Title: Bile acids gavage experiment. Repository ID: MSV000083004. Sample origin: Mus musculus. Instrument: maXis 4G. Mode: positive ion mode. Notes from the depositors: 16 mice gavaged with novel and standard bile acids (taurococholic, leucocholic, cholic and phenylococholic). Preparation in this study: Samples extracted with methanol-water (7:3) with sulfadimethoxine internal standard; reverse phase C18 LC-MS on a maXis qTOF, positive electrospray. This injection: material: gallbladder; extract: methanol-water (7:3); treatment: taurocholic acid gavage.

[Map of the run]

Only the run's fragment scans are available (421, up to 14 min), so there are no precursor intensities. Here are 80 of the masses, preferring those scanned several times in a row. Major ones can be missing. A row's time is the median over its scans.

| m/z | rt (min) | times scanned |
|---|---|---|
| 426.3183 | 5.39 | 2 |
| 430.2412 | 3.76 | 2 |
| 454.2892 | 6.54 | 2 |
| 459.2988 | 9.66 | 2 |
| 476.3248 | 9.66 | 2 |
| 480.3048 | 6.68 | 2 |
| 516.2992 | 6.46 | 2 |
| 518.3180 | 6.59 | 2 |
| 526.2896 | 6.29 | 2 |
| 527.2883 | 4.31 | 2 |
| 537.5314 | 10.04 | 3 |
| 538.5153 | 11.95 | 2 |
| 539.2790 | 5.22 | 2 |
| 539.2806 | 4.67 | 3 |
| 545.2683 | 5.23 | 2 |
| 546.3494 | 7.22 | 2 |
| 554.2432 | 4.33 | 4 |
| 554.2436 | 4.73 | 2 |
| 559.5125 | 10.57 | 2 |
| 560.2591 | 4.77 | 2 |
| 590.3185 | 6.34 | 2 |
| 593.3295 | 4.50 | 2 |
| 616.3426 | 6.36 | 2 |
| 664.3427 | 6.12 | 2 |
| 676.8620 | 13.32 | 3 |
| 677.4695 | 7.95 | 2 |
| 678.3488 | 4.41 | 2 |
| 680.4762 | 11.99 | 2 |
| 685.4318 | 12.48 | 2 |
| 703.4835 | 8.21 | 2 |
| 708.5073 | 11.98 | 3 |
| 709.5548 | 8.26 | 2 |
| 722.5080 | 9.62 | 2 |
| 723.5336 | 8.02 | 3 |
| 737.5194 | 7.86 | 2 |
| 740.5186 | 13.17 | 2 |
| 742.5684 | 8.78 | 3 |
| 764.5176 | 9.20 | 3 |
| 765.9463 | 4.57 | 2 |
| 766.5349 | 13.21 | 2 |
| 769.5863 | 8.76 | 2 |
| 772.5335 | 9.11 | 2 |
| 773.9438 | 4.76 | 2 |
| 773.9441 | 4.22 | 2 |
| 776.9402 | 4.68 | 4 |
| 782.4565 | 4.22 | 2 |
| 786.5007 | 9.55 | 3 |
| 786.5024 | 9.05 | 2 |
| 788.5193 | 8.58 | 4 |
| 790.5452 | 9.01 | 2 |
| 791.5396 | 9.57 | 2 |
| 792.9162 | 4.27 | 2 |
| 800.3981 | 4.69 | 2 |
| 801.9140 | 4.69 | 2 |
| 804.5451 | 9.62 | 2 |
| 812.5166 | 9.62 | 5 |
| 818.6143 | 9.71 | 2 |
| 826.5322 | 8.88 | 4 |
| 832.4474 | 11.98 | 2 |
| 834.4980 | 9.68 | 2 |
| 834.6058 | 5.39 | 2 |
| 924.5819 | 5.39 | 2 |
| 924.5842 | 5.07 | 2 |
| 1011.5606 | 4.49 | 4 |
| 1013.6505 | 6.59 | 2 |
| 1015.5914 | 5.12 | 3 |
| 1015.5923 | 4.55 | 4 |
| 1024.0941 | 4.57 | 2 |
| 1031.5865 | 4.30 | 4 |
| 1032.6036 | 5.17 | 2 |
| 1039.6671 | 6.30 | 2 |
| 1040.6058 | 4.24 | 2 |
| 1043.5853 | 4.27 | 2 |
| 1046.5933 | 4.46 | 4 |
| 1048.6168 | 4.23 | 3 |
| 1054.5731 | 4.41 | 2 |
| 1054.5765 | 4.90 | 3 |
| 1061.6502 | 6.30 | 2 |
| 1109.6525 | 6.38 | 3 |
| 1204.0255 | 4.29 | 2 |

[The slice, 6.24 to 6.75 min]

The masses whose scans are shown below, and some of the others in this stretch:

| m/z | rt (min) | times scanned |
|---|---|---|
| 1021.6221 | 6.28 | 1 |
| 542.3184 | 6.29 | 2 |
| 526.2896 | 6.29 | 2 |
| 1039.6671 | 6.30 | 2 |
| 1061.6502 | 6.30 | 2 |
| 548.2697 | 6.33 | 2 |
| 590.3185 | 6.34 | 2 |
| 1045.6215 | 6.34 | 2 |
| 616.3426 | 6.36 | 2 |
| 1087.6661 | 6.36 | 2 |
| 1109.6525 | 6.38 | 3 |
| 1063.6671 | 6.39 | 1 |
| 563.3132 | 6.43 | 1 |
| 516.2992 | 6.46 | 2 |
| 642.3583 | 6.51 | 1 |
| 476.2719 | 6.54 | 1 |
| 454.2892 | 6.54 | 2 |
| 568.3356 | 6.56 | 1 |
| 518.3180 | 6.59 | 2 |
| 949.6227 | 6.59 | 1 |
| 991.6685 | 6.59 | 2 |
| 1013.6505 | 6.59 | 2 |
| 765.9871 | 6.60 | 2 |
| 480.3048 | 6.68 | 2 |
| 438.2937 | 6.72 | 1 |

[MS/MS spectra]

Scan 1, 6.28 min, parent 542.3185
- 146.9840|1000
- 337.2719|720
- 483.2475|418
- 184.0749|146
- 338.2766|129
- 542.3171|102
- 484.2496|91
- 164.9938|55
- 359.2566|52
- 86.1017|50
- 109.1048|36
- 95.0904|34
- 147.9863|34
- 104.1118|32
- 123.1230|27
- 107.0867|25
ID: Ion C26H50NNaO7P+, likely [M+Na]+ of C26H50NO7P; structure open. Likely class: Glycerophospholipids.
Annotated peaks:
542.3171: C26H50NNaO7P+ precursor
483.2475: C23H41NaO7P+
146.9840: C4H4O4P+

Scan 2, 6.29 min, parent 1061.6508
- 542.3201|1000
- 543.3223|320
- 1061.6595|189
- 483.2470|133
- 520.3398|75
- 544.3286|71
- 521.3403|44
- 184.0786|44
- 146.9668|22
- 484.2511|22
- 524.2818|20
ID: Comes out with scan 1, and together they fit one molecule, C26H50NO7P, as [M+Na]+ there and [2M+Na]+ here. So this ion is probably C52H100N2NaO14P2+.

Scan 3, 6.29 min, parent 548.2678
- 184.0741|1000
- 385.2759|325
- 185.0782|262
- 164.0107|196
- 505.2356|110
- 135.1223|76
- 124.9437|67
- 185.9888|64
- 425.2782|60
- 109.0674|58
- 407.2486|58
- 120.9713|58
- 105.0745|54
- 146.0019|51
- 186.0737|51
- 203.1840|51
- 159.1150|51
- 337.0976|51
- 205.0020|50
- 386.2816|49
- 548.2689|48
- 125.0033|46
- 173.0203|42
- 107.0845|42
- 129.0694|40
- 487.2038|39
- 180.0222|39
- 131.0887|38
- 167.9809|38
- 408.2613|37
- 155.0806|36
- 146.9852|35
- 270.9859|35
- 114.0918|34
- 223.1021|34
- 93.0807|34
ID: Best ion formula, uncertain: C27H44NNaO7P+. This ion alone may not settle the call.
Annotated peaks:
505.2356: C25H39NaO7P+
385.2759: C25H37O3+
205.0020: C8H7NaO3P+
186.0737: C6H13NNaO4+

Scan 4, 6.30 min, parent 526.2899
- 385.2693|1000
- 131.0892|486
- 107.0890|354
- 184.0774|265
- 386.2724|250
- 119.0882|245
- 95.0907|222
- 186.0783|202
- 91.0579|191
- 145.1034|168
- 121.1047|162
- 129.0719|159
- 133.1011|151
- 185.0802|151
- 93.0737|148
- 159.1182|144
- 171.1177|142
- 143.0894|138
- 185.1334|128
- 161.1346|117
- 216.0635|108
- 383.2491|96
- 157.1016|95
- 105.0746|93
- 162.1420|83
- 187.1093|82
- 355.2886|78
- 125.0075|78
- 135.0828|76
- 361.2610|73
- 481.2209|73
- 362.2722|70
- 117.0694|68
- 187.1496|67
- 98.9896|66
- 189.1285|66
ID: Ion formula C27H45NO7P+; adduct and structure open. A better scan would help confirm this. Some main peaks are unassigned, so the spectrum may be mixed.

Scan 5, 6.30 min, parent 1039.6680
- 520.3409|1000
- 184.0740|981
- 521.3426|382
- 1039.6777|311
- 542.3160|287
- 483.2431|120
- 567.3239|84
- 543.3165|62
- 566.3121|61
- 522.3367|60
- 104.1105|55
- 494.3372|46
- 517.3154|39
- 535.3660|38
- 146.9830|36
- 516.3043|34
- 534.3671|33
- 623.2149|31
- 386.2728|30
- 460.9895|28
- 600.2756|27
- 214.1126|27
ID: Elutes with scan 1, and together they fit one molecule, C26H50NO7P, as [M+Na]+ there and [2M+H]+ here. The ion is then C52H101N2O14P2+.

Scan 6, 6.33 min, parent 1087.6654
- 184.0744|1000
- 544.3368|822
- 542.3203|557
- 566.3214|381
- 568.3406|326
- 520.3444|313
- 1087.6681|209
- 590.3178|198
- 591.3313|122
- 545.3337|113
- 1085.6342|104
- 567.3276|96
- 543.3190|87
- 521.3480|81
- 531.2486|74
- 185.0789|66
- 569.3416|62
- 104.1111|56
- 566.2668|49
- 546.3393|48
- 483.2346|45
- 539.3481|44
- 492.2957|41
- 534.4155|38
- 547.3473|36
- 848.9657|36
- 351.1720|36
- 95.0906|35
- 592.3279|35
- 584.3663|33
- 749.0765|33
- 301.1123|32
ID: Ion formula C56H101N2O14P2+; adduct and structure open. A better scan would help confirm this. Some main peaks are unassigned, so the spectrum may be mixed.

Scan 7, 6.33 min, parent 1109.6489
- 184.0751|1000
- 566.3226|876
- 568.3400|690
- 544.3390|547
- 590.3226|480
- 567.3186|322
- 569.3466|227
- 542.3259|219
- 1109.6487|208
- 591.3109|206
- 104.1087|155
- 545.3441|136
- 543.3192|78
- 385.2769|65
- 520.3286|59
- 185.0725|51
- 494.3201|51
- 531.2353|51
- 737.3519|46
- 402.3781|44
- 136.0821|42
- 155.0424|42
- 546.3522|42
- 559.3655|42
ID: Best ion formula, uncertain: C56H100N2NaO14P2+. A better scan would help confirm this. Some main peaks are unassigned, so the spectrum may be mixed.

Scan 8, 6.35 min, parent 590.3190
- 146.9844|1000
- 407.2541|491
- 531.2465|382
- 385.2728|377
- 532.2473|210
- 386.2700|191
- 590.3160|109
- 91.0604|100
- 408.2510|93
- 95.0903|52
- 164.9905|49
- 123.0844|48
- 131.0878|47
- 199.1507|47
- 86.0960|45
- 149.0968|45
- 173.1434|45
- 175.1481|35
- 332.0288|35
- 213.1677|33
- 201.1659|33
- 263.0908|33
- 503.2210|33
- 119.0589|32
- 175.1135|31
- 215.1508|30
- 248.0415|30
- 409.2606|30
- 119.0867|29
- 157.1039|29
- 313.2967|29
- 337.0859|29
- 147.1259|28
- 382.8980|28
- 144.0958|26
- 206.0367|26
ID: A weak lead: LPC 22:6, C30H50NO7P, [M+Na]+.
Annotated peaks:
590.3160: C30H50NNaO7P+ precursor
532.2473: C26H40NNaO7P+
531.2465: C27H41NaO7P+
149.0968: C10H13O+
146.9844: C4H4O4P+
86.0960: C5H12N+

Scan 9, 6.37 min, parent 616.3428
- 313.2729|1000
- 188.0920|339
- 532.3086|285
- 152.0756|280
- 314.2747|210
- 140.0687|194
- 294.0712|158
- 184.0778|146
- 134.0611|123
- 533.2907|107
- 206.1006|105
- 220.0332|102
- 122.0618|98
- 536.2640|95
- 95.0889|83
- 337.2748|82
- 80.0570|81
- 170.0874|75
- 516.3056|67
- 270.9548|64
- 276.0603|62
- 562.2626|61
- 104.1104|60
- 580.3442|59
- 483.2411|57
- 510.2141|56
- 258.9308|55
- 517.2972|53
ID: Best ion formula, uncertain: C27H55NO12P+. Likely class: Glycerophospholipids.
Annotated peaks:
536.2640: C24H43NO10P+
533.2907: C26H46O9P+
337.2748: C21H37O3+
313.2729: C19H37O3+
188.0920: C8H14NO4+
134.0611: C8H8NO+
Chance of each structure for C27H54NO12P [M+H]+:
CCCCCCCCCCCCCCCC(=O)OCC(O)COP(=O)(O)OCCNCC1(O)OCC(O)C(O)C1O (0.16)
CCCCCCCCCCCCCCCC(=O)OC(CO)COP(=O)(O)OCCNCC1(O)OCC(O)C(O)C1O (0.09)
other (0.75)

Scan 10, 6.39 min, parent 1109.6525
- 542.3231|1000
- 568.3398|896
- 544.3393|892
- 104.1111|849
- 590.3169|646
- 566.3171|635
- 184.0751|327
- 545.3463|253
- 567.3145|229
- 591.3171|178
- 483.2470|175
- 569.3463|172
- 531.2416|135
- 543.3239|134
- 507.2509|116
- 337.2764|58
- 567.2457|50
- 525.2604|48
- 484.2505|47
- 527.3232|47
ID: Best ion formula, uncertain: C56H100N2NaO14P2+. A better scan would help confirm this. Some main peaks are unassigned, so the spectrum may be mixed.

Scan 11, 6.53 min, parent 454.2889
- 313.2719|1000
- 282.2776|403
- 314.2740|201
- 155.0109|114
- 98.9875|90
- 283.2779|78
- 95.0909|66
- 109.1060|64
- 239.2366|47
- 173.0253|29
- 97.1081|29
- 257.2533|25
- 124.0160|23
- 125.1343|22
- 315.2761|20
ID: lysophosphatidylethanolamine; LPE 16:0; C21H44NO7P; [M+H]+.
Annotated peaks:
313.2719: C19H37O3+
282.2776: C18H36NO+
239.2366: C16H31O+
155.0109: C3H8O5P+

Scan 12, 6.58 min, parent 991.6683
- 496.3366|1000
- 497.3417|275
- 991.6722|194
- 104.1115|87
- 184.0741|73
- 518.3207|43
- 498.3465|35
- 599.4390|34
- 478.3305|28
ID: Ion formula C48H101N2O14P2+; adduct and structure open. Likely class: Glycerophospholipids.
Annotated peaks:
991.6722: C48H101N2O14P2+ precursor
184.0741: C5H15NO4P+

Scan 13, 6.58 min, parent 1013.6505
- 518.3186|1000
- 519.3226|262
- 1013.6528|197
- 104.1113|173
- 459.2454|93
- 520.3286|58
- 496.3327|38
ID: Ion formula C48H100N2NaO14P2+; adduct and structure open. Likely class: Glycerophospholipids.

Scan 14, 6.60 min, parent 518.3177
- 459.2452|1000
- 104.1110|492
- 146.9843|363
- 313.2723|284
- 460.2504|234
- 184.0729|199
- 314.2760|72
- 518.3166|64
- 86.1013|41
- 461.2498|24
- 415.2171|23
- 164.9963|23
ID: Lipid LPC 16:0 (C24H50NO7P, [M+Na]+); chains and positions are not fixed.
Annotated peaks:
518.3166: C24H50NNaO7P+ precursor
459.2452: C21H41NaO7P+
313.2723: C19H37O3+
146.9843: C4H4O4P+

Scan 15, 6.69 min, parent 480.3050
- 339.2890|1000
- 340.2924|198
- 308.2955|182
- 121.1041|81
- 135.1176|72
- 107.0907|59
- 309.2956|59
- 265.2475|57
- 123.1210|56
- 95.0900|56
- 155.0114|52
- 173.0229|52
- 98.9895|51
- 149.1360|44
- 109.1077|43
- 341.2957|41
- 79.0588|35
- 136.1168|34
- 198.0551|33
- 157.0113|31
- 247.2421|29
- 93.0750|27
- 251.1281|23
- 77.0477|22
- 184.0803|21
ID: [M+H]+ of LPE 18:1, C23H46NO7P (rule-based lipid annotation).
Annotated peaks:
339.2890: C21H39O3+
308.2955: C20H38NO+
155.0114: C3H8O5P+
135.1176: C10H15+

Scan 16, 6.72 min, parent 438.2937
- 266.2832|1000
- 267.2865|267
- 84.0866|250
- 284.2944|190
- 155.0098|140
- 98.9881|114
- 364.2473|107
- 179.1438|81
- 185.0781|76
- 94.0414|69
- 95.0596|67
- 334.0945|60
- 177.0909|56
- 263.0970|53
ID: Ion C21H45NO6P+, likely [M+H]+ of C21H44NO6P; structure open.
Annotated peaks:
284.2944: C18H38NO+
266.2832: C18H36N+
179.1438: C12H19O+
177.0909: C11H13O2+
155.0098: C3H8O5P+

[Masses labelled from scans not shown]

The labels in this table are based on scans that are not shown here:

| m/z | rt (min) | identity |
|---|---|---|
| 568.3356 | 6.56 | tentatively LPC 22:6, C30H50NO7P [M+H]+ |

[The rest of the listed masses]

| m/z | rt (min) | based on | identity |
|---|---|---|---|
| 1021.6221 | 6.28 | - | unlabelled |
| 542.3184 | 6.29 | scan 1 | probably C26H50NO7P [M+Na]+ |
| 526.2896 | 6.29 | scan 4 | probably C27H45NO7P+ (the spectrum may be mixed) |
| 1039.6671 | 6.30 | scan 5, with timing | probably [2M+H]+ of the molecule that gives 542.3184 (C26H50NO7P) |
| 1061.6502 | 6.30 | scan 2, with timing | probably [2M+Na]+ of the molecule that gives 542.3184 (C26H50NO7P) |
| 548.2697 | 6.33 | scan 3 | tentatively C27H44NNaO7P+ |
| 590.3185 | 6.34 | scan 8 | tentatively LPC 22:6, C30H50NO7P [M+Na]+ |
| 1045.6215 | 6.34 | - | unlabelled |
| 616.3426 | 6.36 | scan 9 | tentatively C27H55NO12P+ |
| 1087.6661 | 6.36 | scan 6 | probably C56H101N2O14P2+ (the spectrum may be mixed) |
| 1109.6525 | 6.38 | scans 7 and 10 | tentatively C56H100N2NaO14P2+ (the spectrum may be mixed) |
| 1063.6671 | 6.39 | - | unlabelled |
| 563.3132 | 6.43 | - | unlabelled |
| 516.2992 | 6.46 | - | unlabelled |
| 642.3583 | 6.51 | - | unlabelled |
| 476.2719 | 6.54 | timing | probably [M+Na]+ of the molecule that gives 454.2892 (LPE 16:0) |
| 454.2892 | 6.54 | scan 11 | LPE 16:0, C21H44NO7P [M+H]+ |
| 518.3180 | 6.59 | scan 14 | LPC 16:0, C24H50NO7P [M+Na]+ |
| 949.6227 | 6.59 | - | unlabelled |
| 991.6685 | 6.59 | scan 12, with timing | probably [2M+H]+ of the molecule that gives 518.3180 (LPC 16:0) |
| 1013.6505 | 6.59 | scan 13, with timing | probably [2M+Na]+ of the molecule that gives 518.3180 (LPC 16:0) |
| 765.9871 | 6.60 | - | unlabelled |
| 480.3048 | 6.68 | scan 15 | LPE 18:1, C23H46NO7P [M+H]+ |
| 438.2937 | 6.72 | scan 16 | probably C21H44NO6P [M+H]+ |

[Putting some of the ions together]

- At 6.29 min, 3 masses probably come from one molecule, C26H50NO7P: 542.3184 [M+Na]+, 1039.6671 [2M+H]+ and 1061.6502 [2M+Na]+.
- At 6.54 min, 2 masses probably come from one molecule, LPE 16:0 (C21H44NO7P): 454.2892 [M+H]+ and 476.2719 [M+Na]+.
- At 6.59 min, 3 masses probably come from one molecule, LPC 16:0 (C24H50NO7P): 518.3180 [M+Na]+, 991.6685 [2M+H]+ and 1013.6505 [2M+Na]+.